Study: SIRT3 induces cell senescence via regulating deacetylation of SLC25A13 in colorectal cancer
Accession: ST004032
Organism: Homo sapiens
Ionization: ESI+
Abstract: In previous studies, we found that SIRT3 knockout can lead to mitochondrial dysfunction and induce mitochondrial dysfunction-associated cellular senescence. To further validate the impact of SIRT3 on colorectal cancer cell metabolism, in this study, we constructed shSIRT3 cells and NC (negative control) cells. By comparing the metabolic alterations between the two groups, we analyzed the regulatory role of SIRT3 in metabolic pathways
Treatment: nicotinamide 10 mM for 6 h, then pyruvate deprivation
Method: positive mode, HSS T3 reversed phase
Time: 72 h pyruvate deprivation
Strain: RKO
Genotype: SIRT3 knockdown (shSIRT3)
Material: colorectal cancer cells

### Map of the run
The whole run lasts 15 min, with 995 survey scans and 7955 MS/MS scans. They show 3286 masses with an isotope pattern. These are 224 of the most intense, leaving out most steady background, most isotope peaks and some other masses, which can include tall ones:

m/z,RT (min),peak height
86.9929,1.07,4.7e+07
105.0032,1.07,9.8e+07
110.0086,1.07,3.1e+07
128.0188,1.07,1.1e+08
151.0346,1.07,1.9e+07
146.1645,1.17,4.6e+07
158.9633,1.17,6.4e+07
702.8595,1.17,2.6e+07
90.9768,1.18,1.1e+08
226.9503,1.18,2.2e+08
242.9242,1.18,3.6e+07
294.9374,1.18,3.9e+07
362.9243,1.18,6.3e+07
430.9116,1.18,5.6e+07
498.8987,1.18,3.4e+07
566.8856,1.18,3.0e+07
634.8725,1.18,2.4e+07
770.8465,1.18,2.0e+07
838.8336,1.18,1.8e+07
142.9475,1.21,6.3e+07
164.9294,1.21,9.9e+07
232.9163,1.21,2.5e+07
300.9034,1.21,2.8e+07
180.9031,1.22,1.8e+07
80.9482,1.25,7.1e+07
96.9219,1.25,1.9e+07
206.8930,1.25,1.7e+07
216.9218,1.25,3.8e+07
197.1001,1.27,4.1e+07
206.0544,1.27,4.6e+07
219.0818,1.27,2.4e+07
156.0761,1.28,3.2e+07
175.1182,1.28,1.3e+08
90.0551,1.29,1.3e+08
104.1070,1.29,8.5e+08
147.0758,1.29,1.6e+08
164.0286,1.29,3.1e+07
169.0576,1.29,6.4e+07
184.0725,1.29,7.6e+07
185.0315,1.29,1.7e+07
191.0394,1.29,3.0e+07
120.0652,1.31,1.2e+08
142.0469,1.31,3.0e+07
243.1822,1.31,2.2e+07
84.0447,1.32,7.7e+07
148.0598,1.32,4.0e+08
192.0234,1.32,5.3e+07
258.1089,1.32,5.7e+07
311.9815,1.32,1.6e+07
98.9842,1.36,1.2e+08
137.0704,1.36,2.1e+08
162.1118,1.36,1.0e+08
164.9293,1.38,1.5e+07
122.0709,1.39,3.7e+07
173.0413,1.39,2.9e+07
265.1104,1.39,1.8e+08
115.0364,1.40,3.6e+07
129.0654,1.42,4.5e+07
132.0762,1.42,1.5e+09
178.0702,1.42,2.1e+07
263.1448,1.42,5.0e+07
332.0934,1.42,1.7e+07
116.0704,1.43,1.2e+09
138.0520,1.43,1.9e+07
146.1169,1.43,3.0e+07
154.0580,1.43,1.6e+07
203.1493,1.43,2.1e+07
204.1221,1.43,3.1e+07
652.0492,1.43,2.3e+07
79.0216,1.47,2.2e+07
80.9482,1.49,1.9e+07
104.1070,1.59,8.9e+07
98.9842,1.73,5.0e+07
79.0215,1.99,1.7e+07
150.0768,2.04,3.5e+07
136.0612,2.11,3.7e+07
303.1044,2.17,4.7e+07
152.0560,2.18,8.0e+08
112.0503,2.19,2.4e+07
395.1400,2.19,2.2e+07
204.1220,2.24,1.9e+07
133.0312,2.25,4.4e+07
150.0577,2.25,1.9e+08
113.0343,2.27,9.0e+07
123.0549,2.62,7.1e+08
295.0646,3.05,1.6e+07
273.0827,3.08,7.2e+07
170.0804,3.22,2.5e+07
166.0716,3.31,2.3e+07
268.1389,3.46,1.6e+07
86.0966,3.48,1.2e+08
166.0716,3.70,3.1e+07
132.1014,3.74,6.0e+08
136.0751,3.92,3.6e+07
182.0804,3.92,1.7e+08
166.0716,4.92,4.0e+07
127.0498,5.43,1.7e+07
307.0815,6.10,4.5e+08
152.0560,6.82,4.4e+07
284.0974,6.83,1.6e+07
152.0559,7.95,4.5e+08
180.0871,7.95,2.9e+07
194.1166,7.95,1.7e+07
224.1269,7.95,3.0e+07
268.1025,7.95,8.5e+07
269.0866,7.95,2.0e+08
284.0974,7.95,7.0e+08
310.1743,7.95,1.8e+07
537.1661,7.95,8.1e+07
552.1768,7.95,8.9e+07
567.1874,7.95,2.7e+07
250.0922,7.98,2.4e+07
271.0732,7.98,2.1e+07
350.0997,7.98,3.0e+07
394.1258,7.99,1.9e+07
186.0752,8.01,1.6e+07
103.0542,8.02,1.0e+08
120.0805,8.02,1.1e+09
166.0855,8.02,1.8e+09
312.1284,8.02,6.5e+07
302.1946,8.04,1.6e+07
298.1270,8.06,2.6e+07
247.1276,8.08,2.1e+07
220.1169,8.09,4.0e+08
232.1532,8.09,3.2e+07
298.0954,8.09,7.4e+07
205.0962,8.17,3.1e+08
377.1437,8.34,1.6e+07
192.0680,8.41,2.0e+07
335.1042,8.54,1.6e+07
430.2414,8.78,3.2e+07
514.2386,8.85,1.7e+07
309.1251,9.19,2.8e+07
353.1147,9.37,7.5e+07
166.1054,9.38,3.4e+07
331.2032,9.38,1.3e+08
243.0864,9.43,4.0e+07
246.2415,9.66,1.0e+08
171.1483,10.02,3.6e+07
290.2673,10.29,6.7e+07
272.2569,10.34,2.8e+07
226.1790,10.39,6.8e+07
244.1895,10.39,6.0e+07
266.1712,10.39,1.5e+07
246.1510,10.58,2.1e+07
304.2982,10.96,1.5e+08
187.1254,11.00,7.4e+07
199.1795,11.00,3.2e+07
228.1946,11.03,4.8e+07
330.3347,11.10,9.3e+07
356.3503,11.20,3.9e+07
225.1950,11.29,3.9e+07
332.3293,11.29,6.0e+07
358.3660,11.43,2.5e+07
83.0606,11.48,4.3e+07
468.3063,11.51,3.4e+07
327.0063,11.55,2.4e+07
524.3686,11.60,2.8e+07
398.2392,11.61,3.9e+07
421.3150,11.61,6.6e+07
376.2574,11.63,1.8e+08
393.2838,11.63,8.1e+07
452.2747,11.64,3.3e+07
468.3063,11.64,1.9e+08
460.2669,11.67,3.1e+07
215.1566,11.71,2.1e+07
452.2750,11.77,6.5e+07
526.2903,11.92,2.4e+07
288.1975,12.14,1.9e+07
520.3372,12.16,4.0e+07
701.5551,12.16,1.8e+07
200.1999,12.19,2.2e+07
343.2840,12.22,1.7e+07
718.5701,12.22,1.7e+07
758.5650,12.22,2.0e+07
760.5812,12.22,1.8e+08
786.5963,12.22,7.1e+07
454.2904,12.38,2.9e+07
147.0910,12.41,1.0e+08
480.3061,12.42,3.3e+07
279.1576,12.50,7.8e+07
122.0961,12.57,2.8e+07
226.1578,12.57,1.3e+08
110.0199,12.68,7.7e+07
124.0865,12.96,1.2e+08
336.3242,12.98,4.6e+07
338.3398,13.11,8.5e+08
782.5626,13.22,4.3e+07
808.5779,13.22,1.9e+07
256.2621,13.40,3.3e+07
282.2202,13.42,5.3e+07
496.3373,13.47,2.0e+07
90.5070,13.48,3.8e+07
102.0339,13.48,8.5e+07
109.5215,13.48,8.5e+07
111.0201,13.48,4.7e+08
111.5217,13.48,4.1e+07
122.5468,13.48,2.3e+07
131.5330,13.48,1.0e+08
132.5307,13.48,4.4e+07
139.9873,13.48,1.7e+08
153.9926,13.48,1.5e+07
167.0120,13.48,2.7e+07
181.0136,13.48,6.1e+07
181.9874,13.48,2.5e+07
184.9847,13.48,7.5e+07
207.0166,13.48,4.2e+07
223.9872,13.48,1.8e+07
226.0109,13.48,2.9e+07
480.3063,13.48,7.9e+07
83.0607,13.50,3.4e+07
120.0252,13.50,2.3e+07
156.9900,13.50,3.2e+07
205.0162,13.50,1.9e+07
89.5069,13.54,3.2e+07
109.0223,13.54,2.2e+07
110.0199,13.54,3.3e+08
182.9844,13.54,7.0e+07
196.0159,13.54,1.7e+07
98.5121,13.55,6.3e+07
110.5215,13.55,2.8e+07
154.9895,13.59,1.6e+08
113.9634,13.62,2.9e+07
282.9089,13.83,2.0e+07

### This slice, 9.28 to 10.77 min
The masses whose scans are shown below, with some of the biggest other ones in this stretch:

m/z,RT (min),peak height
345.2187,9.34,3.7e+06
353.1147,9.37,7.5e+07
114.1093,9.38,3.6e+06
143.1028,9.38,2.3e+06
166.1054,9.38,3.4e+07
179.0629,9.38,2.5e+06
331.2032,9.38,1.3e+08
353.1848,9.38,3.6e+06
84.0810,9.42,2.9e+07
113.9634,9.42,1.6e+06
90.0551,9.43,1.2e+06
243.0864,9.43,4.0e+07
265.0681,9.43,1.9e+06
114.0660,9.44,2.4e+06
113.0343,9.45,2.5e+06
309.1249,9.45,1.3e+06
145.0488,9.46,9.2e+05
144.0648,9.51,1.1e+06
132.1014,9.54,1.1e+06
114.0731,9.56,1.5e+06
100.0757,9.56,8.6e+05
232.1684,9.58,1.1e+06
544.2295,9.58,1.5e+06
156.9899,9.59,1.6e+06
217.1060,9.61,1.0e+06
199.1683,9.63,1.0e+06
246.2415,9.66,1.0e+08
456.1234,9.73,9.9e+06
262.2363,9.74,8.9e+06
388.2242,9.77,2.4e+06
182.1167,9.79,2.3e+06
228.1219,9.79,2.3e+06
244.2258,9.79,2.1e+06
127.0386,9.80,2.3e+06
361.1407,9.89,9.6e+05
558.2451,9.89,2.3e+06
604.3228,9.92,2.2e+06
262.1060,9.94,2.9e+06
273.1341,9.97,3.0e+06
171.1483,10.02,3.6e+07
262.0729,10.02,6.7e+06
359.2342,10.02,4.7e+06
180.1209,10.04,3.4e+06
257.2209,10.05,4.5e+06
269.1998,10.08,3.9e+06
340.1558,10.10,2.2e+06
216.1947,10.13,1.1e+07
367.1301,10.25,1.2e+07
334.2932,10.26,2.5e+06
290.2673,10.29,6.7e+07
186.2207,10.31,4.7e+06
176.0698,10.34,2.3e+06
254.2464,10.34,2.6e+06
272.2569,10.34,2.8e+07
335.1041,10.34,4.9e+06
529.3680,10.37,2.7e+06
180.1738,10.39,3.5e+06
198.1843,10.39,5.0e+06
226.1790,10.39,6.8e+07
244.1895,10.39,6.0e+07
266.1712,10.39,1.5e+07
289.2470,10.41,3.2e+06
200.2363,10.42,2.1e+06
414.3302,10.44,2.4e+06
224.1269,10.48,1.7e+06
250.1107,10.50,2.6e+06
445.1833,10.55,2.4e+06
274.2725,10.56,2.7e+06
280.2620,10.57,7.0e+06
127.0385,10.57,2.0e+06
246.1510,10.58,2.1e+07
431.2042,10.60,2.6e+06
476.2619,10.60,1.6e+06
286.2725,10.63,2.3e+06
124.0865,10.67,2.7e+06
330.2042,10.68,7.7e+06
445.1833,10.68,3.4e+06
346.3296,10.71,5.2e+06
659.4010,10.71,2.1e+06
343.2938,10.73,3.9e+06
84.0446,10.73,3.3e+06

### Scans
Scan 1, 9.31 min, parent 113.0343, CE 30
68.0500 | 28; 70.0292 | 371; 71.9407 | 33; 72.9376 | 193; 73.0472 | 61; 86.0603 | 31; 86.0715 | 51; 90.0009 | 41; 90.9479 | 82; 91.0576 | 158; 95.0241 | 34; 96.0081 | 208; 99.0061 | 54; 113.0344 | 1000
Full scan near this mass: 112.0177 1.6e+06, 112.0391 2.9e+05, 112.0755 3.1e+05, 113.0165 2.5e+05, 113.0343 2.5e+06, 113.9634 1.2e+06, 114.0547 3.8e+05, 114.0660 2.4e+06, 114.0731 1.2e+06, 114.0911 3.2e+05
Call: Tentatively Uracil, O=c1cc[nH]c(=O)[nH]1 (C4H4N2O2, [M+H]+).

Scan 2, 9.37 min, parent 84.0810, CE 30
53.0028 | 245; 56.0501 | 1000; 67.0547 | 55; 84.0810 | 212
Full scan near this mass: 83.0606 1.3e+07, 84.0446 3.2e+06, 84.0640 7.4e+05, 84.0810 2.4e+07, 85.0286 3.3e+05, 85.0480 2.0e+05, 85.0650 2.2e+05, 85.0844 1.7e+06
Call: Ion formula C5H10N+; adduct and structure open.
Assigned peaks:
- 56.0501: C3H6N+ (loss of C2H4)
- 67.0547: C5H7+ (loss of NH3)
- 84.0810: C5H10N+ precursor
Possible structures for C5H9N [M+H]+ (probability):
- Pentanenitrile, CCCCC#N 0.31
- 2-methyl-3-methylideneazetidine, C=C1CNC1C 0.04
- other 0.65

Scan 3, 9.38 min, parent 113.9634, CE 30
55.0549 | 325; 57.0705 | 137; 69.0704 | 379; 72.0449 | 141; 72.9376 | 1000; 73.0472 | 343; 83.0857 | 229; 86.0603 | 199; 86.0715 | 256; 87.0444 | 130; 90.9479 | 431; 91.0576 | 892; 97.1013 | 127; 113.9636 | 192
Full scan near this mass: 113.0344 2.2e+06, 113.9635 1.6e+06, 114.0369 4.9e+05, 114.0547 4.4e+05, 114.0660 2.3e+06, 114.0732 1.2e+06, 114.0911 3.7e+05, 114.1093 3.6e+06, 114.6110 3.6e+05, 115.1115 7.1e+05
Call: Not annotated. The spectrum may be mixed.

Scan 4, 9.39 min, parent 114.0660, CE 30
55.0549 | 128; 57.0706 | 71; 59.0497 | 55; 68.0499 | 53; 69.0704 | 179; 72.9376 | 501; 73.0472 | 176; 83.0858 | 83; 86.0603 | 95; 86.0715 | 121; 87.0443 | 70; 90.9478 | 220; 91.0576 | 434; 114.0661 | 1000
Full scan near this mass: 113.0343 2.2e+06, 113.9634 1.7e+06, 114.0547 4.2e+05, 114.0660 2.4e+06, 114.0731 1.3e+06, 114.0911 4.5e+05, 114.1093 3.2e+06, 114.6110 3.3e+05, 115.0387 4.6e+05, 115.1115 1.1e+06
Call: Ion formula probably C4H8N3O+. This spectrum alone may not be enough to confirm it. The spectrum may be mixed.

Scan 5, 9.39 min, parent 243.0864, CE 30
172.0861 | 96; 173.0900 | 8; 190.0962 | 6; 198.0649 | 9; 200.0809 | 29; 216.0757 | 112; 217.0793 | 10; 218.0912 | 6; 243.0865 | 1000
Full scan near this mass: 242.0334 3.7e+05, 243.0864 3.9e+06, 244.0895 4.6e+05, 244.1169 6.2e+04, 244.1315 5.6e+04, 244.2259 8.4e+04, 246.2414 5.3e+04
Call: Putatively lumichrome (C12H10N4O2, [M+H]+): Cc1cc2nc3[nH]c(=O)[nH]c(=O)c3nc2cc1C. Belongs to Pteridines and derivatives.
Assigned peaks:
- 172.0861: C10H10N3+ (loss of C2HNO2)
- 200.0809: C11H10N3O+ (loss of HNCO)
- 216.0757: C11H10N3O2+ (loss of HCN)
- 243.0865: C12H11N4O2+ precursor

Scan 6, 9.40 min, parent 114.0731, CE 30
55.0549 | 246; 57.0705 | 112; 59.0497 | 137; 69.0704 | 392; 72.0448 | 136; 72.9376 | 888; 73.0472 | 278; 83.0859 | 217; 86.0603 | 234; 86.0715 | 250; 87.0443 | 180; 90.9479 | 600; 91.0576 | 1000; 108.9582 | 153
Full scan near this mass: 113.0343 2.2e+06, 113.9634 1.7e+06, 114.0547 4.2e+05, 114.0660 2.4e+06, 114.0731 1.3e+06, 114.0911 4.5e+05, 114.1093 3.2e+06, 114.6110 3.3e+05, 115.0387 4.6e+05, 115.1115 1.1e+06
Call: No confident match or formula. The spectrum may be mixed.

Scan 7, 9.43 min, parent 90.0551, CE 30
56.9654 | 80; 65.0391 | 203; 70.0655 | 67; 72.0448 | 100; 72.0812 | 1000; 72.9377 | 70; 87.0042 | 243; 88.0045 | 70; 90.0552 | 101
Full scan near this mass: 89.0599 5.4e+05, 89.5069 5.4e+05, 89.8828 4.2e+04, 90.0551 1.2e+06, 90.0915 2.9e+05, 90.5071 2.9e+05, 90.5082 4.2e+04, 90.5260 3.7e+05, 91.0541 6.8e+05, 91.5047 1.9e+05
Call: Small ions: 72.0448 C3H6NO+. The spectrum may be mixed.

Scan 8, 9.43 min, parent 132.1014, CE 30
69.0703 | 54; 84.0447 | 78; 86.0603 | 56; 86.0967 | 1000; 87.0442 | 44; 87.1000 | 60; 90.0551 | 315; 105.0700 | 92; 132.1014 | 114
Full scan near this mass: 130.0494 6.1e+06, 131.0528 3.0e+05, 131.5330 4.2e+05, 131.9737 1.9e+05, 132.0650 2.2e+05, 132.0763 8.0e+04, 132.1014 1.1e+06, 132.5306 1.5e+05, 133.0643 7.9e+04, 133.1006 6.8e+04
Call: [M+H]+ of C6H13NO2; a weak lead is Leucine, CC(C)CC(N)C(=O)O or something close to it. Likely class: Carboxylic acids and derivatives.
Assigned peaks:
- 69.0703: C5H9+ (loss of CH5NO2)
- 84.0447: C4H6NO+
- 86.0603: C4H8NO+ (loss of C2H6O)
- 86.0967: C5H12N+ (loss of CH2O2)
- 87.0442: C4H7O2+ (loss of C2H7N)
- 90.0551: C3H8NO2+ (loss of C3H6)
- 132.1014: C6H14NO2+ precursor

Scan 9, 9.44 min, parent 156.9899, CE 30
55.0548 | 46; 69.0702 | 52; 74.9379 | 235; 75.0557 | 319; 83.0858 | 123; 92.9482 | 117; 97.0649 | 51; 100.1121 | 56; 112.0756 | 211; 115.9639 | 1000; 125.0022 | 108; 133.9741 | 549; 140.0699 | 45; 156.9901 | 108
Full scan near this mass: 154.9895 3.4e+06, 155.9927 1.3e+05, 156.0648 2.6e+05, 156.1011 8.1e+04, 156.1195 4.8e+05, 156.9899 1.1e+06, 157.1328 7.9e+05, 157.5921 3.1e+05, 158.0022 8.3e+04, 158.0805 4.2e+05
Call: Reads as inorganic or metal-containing ion. The spectrum may be mixed.

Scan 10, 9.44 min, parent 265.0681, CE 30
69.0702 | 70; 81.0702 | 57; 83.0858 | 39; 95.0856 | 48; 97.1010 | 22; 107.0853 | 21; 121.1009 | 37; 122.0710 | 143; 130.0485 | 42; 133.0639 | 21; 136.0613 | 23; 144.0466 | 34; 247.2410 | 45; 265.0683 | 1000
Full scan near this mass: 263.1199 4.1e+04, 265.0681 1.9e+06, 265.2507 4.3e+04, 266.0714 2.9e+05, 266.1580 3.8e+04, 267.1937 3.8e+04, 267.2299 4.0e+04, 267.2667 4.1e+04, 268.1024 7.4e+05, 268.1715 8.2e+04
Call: Elutes with scan 5, and the two masses fit one molecule, C12H10N4O2, as [M+H]+ there and [M+Na]+ here. The ion is then C12H10N4NaO2+.

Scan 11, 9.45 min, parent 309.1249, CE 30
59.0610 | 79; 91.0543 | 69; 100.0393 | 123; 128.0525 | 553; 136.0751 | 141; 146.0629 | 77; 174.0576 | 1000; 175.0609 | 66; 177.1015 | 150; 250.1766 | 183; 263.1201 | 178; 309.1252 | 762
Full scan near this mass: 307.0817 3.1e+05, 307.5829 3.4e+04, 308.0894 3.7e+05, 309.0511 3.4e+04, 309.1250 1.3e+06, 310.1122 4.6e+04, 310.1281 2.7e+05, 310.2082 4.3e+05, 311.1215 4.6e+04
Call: Ion formula C15H21N2O3S+; adduct and structure open. Likely class: Carboxylic acids and derivatives.
Assigned peaks:
- 59.0610: C2H7N2+
- 91.0543: C7H7+
- 100.0393: C4H6NO2+
- 128.0525: C6H10NS+
- 136.0751: C8H10NO+
- 146.0629: C6H12NOS+
- 174.0576: C7H12NO2S+
- 177.1015: C10H13N2O+
- 263.1201: C14H19N2OS+ (loss of CH2O2)
- 309.1252: C15H21N2O3S+ precursor

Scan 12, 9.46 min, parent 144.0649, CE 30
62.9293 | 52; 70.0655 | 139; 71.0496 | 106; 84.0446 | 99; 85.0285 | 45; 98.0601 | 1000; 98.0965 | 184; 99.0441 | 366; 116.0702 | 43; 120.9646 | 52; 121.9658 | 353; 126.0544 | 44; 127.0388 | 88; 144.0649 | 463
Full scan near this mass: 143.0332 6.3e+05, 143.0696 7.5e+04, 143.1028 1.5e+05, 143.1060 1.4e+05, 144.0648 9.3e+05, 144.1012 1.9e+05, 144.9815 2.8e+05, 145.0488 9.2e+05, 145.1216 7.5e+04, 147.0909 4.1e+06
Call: Ion formula C6H10NO3+; adduct and structure open.
Assigned peaks:
- 70.0655: C4H8N+ (loss of C2H2O3)
- 71.0496: C4H7O+ (loss of C2H3NO2)
- 84.0446: C4H6NO+ (loss of C2H4O2)
- 85.0285: C4H5O2+ (loss of C2H5NO)
- 98.0601: C5H8NO+ (loss of CH2O2)
- 99.0441: C5H7O2+ (loss of CH3NO)
- 116.0702: C5H10NO2+ (loss of CO)
- 126.0544: C6H8NO2+ (loss of H2O)
- 127.0388: C6H7O3+ (loss of NH3)
- 144.0649: C6H10NO3+ precursor

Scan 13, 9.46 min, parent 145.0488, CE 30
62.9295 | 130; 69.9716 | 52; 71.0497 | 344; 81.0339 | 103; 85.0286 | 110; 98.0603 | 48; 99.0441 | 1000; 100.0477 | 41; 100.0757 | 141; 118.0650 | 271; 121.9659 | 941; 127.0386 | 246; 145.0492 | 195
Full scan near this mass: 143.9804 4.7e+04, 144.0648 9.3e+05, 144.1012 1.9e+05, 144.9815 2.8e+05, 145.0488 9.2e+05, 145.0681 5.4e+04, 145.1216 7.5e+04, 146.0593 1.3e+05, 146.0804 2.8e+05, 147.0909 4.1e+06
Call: Ion formula C6H9O4+; adduct and structure open.
Assigned peaks:
- 71.0497: C4H7O+ (loss of C2H2O3)
- 81.0339: C5H5O+ (loss of CH2O2 + H2O)
- 85.0286: C4H5O2+ (loss of C2H4O2)
- 99.0441: C5H7O2+ (loss of CH2O2)
- 127.0386: C6H7O3+ (loss of H2O)
- 145.0492: C6H9O4+ precursor

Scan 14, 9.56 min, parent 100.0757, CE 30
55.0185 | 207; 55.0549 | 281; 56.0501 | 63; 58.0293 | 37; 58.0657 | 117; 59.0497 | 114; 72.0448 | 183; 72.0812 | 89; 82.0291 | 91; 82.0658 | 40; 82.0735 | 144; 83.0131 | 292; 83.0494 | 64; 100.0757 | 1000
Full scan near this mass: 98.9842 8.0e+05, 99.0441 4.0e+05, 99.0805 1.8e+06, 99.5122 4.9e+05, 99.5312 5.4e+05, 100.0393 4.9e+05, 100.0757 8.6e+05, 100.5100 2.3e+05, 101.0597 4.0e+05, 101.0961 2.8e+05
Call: Ion formula C5H10NO+; adduct and structure open. The spectrum may be mixed.
Assigned peaks:
- 55.0185: C3H3O+ (loss of C2H7N)
- 55.0549: C4H7+ (loss of CH3NO)
- 56.0501: C3H6N+ (loss of C2H4O)
- 58.0293: C2H4NO+ (loss of C3H6)
- 58.0657: C3H8N+ (loss of C2H2O)
- 59.0497: C3H7O+ (loss of C2H3N)
- 72.0448: C3H6NO+ (loss of C2H4)
- 72.0812: C4H10N+ (loss of CO)
- 82.0658: C5H8N+ (loss of H2O)
- 83.0494: C5H7O+ (loss of NH3)
- 100.0757: C5H10NO+ precursor

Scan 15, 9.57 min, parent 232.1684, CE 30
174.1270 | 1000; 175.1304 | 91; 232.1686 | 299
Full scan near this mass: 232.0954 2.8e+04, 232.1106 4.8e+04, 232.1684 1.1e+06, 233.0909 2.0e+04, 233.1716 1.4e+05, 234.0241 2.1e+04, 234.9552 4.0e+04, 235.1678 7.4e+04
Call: C15H22NO+; most likely C15H21NO as [M+H]+. No structure assigned.
Assigned peaks:
- 174.1270: C12H16N+ (loss of C3H6O)
- 232.1686: C15H22NO+ precursor

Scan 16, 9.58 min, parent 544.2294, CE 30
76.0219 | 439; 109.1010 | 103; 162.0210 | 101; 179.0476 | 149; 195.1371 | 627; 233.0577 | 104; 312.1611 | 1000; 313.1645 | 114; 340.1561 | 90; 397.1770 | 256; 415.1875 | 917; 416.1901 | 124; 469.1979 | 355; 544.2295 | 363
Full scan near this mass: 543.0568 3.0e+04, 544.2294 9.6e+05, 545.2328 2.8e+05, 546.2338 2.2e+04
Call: Small ions: 109.1010 C8H13+.

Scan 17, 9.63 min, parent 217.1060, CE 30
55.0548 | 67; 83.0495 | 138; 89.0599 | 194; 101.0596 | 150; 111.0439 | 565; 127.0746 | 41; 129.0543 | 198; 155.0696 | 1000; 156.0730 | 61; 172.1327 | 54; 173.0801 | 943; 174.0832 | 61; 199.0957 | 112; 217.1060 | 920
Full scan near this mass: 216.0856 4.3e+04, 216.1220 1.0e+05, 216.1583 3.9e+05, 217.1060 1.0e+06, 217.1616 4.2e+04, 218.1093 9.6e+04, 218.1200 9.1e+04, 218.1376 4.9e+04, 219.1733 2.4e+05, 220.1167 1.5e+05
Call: Tentatively Lactone G (AA-DEG), O=C1CCCCC(=O)OCCOCCO1 (C10H16O5, [M+H]+).
Assigned peaks:
- 55.0548: C4H7+
- 83.0495: C5H7O+
- 89.0599: C4H9O2+
- 101.0596: C5H9O2+
- 111.0439: C6H7O2+
- 127.0746: C7H11O2+ (loss of C3H6O3)
- 129.0543: C6H9O3+ (loss of C4H8O2)
- 155.0696: C8H11O3+ (loss of C2H6O2)
- 173.0801: C8H13O4+ (loss of C2H4O)
- 199.0957: C10H15O4+ (loss of H2O)
- 217.1060: C10H17O5+ precursor
Possible structures for C10H16O5 [M+H]+ (probability):
- Lactone G (AA-DEG), O=C1CCCCC(=O)OCCOCCO1 0.62
- other 0.38

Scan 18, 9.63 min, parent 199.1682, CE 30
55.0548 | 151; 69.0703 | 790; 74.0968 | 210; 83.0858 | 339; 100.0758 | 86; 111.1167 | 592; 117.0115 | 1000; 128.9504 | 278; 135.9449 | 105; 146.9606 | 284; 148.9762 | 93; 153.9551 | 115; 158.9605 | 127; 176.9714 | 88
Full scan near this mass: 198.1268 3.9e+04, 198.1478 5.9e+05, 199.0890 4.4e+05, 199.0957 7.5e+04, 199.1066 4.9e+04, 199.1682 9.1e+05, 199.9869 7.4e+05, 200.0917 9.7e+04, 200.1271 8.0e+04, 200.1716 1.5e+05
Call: Ion formula C12H23O2+; adduct and structure open.

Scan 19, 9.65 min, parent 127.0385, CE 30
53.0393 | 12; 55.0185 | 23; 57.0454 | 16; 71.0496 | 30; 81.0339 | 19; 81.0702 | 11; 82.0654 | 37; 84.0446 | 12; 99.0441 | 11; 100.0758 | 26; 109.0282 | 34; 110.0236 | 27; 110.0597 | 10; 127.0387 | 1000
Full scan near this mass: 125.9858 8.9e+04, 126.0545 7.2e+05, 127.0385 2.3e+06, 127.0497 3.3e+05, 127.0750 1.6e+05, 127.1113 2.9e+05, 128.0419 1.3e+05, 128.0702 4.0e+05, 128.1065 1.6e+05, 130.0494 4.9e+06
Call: Precursor loses H2O to 109.0282, CO to 99.0441, CH2O2 to 81.0339, C2H2O3 to 53.0393. Small ions: 109.0282 C6H5O2+, 99.0441 C5H7O2+, 81.0339 C5H5O+, 71.0496 C4H7O+.

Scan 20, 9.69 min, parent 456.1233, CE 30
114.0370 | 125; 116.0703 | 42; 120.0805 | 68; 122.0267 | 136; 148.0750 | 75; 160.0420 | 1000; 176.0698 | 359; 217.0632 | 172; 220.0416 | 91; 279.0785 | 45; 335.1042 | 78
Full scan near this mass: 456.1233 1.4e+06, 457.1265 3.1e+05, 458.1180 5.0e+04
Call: [M+H]+ of C19H25N3O6S2; a weak lead is benzylpenicilloyl-cysteine, CC1(C)SC(C(NC(=O)Cc2ccccc2)C(=O)NC(CS)C(=O)O)NC1C(=O)O or something close to it. Likely class: Carboxylic acids and derivatives.
Assigned peaks:
- 114.0370: C5H8NS+
- 116.0703: C5H10NO2+
- 120.0805: C8H10N+
- 122.0267: C3H8NO2S+
- 148.0750: C9H10NO+
- 160.0420: C6H10NO2S+
- 176.0698: C10H10NO2+
- 220.0416: C11H10NO2S+
- 279.0785: C13H15N2O3S+

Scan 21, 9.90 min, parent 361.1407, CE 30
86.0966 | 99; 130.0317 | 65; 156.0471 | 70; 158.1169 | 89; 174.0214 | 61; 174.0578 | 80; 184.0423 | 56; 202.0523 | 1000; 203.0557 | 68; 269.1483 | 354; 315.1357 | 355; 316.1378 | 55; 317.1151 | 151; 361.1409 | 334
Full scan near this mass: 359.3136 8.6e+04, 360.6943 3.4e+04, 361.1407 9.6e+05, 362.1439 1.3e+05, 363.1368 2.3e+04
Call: Ion formula probably C15H25N2O6S+.
Assigned peaks:
- 86.0966: C5H12N+
- 130.0317: C5H8NOS+
- 156.0471: C7H10NOS+
- 158.1169: C8H16NO2+
- 174.0214: C6H8NO3S+
- 174.0578: C7H12NO2S+
- 184.0423: C8H10NO2S+
- 202.0523: C8H12NO3S+
- 269.1483: C13H21N2O4+ (loss of C2H4O2S)
- 317.1151: C13H21N2O5S+ (loss of C2H4O)
- 361.1409: C15H25N2O6S+ precursor

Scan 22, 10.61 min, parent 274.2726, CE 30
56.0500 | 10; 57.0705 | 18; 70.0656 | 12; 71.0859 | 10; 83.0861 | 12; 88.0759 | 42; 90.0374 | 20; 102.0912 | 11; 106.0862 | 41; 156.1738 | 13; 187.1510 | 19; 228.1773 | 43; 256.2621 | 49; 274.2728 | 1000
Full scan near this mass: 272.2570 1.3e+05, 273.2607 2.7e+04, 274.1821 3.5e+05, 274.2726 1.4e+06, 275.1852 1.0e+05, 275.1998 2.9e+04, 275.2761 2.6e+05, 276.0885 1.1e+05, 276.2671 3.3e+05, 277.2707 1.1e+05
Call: Ion formula C16H36NO2+; adduct and structure open.
Assigned peaks:
- 56.0500: C3H6N+
- 57.0705: C4H9+
- 70.0656: C4H8N+
- 71.0859: C5H11+
- 83.0861: C6H11+
- 88.0759: C4H10NO+
- 102.0912: C5H12NO+
- 106.0862: C4H12NO2+
- 156.1738: C10H22N+
- 274.2728: C16H36NO2+ precursor

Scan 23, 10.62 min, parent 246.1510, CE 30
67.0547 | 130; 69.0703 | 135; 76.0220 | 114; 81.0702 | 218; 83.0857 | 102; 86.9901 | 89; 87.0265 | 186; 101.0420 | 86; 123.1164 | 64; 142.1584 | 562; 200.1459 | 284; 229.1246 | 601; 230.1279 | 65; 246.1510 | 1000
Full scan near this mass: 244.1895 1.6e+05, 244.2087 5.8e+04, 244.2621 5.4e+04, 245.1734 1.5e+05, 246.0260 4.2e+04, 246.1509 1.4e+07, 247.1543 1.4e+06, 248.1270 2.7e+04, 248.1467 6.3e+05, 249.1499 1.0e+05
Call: [M+H]+ of C12H23NO2S, probably 2-octyl-1,3-thiazolidine-4-carboxylic acid, CCCCCCCCC1NC(C(=O)O)CS1. Likely class: Carboxylic acids and derivatives.
Assigned peaks:
- 67.0547: C5H7+
- 69.0703: C5H9+
- 76.0220: C2H6NS+
- 81.0702: C6H9+
- 83.0857: C6H11+
- 86.9901: C3H3OS+
- 87.0265: C4H7S+
- 101.0420: C5H9S+
- 123.1164: C9H15+
- 142.1584: C9H20N+
- 200.1459: C11H22NS+ (loss of CH2O2)
- 229.1246: C12H21O2S+ (loss of NH3)
- 246.1510: C12H24NO2S+ precursor
Possible structures for C12H23NO2S [M+H]+ (probability):
- 2-octyl-1,3-thiazolidine-4-carboxylic acid, CCCCCCCCC1NC(C(=O)O)CS1 0.70
- other 0.30

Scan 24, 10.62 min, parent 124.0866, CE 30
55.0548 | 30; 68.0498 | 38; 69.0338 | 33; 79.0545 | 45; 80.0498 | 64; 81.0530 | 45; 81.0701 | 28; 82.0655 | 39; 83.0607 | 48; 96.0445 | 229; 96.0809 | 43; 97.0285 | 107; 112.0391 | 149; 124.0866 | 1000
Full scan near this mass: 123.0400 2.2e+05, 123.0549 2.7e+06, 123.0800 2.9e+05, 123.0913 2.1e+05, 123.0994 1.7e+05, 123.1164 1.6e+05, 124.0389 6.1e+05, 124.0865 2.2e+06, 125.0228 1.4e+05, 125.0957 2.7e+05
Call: Ion formula probably C6H10N3+.

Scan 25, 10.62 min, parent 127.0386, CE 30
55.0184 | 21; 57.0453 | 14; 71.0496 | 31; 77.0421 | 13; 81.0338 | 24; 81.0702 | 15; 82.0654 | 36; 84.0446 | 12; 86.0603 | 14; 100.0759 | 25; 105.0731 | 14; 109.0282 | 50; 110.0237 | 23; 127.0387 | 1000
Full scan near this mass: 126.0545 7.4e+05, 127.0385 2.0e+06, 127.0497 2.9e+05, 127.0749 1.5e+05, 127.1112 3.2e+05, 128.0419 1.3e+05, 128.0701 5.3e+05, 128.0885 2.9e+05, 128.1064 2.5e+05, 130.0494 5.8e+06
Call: Ion formula C6H7O3+; adduct and structure open.

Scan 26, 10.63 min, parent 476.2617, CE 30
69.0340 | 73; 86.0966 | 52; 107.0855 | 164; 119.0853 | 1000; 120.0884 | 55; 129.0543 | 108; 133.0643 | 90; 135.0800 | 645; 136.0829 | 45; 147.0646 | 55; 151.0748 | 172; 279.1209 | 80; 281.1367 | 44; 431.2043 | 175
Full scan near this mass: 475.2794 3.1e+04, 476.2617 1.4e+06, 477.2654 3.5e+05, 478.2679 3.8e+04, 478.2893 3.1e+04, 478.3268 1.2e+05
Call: Ion formula probably C26H38NO7+.
Assigned peaks:
- 69.0340: C4H5O+
- 107.0855: C8H11+
- 119.0853: C9H11+
- 129.0543: C6H9O3+
- 133.0643: C9H9O+
- 135.0800: C9H11O+
- 147.0646: C6H11O4+
- 151.0748: C9H11O2+
- 431.2043: C24H31O7+ (loss of C2H7N)

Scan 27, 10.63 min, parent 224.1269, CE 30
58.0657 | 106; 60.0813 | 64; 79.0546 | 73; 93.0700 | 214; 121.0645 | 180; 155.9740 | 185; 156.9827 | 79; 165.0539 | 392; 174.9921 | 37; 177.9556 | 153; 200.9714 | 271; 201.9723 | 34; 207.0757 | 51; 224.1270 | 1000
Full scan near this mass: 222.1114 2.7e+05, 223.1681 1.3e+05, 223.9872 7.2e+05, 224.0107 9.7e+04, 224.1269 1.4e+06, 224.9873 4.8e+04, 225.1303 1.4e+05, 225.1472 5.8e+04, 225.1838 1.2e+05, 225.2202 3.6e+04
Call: Ion formula probably C12H18NO3+.
Assigned peaks:
- 58.0657: C3H8N+
- 60.0813: C3H10N+
- 79.0546: C6H7+
- 93.0700: C7H9+
- 121.0645: C8H9O+
- 165.0539: C9H9O3+ (loss of C3H9N)
- 224.1270: C12H18NO3+ precursor

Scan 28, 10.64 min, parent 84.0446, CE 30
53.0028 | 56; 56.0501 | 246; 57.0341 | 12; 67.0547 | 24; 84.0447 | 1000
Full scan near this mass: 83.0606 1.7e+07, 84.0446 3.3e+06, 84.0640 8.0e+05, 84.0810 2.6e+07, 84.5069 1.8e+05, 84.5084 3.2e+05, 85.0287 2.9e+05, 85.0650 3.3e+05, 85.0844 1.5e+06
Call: C4H6NO+; most likely C4H5NO as [M+H]+. No structure assigned. The spectrum may be mixed.
Assigned peaks:
- 53.0028: C3HO+ (loss of CH5N)
- 56.0501: C3H6N+ (loss of CO)
- 57.0341: C3H5O+ (loss of HCN)
- 84.0447: C4H6NO+ precursor

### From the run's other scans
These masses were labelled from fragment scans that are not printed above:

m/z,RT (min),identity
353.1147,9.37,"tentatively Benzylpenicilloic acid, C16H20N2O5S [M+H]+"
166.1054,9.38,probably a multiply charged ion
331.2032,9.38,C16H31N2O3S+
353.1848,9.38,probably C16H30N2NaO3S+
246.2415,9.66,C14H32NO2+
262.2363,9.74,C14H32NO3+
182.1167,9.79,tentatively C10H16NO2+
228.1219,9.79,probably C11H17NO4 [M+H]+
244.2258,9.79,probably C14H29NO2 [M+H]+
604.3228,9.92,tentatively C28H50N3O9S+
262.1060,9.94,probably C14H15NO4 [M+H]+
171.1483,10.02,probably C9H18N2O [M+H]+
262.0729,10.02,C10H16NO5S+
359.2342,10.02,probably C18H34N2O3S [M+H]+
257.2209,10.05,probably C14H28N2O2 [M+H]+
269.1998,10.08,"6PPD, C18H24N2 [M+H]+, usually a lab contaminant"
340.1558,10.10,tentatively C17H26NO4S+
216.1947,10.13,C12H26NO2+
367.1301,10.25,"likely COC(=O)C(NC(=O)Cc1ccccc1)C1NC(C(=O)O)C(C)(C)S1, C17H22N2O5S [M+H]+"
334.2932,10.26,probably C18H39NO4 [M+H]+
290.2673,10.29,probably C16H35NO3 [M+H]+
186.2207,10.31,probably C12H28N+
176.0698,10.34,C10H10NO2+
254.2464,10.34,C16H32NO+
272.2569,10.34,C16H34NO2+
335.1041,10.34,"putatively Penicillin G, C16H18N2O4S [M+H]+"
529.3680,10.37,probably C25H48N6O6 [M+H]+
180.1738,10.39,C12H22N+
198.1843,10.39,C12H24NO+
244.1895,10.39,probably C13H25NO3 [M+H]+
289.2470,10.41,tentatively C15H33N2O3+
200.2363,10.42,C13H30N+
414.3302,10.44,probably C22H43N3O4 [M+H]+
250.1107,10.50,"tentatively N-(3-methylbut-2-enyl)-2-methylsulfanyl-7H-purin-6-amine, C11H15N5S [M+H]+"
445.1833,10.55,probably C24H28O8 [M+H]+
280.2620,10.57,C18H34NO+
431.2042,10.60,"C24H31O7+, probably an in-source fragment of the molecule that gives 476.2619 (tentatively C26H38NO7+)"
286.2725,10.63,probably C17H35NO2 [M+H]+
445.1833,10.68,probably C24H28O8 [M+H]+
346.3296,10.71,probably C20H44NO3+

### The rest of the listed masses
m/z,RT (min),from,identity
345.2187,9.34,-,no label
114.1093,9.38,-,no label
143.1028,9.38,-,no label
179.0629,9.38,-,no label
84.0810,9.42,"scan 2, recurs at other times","C5H10N+ (perhaps background, or a peak's tail)"
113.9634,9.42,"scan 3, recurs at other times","no label (perhaps background, or a peak's tail)"
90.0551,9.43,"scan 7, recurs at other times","no label (perhaps background, or a peak's tail)"
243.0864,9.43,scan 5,"putatively lumichrome, C12H10N4O2 [M+H]+"
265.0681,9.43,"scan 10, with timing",probably [M+Na]+ of the molecule that gives 243.0864 (putatively lumichrome)
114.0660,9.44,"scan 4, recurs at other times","tentatively C4H8N3O+ (the spectrum may be mixed) (perhaps background, or a peak's tail)"
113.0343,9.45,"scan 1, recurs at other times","tentatively Uracil, C4H4N2O2 [M+H]+ (perhaps background, or a peak's tail)"
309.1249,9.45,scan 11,C15H21N2O3S+
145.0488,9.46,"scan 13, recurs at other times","C6H9O4+ (perhaps background, or a peak's tail)"
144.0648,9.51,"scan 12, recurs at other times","C6H10NO3+ (perhaps background, or a peak's tail)"
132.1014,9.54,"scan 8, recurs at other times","tentatively Leucine or an isomer, C6H13NO2 [M+H]+ (perhaps background, or a peak's tail)"
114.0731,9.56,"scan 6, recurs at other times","no label (perhaps background, or a peak's tail)"
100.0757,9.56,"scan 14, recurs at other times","C5H10NO+ (the spectrum may be mixed) (perhaps background, or a peak's tail)"
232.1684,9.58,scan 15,probably C15H21NO [M+H]+
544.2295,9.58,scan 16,no label
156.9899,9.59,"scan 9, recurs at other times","probably an inorganic or metal-containing ion (perhaps background, or a peak's tail)"
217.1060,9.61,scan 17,"tentatively Lactone G (AA-DEG), C10H16O5 [M+H]+, usually a lab contaminant"
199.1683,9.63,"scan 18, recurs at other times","probably C12H23O2+ (perhaps background, or a peak's tail)"
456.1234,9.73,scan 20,"tentatively benzylpenicilloyl-cysteine or an isomer, C19H25N3O6S2 [M+H]+"
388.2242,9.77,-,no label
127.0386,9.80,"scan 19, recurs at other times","no label (perhaps background, or a peak's tail)"
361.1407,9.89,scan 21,tentatively C15H25N2O6S+
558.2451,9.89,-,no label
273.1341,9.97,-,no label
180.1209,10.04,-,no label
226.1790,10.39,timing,probably [M+H-H2O]+ of the molecule that gives 244.1895 (C13H25NO3)
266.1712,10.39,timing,probably [M+Na]+ of the molecule that gives 244.1895 (C13H25NO3)
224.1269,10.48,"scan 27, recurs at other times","tentatively C12H18NO3+ (perhaps background, or a peak's tail)"
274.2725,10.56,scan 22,C16H36NO2+
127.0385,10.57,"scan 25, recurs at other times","probably C6H7O3+ (perhaps background, or a peak's tail)"
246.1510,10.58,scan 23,"likely 2-octyl-1,3-thiazolidine-4-carboxylic acid, C12H23NO2S [M+H]+"
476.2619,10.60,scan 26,tentatively C26H38NO7+
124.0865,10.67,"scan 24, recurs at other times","tentatively C6H10N3+ (perhaps background, or a peak's tail)"
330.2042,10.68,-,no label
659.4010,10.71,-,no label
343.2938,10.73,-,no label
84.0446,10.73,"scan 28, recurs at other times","probably C4H5NO [M+H]+ (the spectrum may be mixed) (perhaps background, or a peak's tail)"

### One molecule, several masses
- At 9.43 min, 2 masses probably come from one molecule, putatively lumichrome (C12H10N4O2): 243.0864 [M+H]+ and 265.0681 [M+Na]+.
- At 10.39 min, 3 masses probably come from one molecule, C13H25NO3: 244.1895 [M+H]+, 266.1712 [M+Na]+ and 226.1790 [M+H-H2O]+.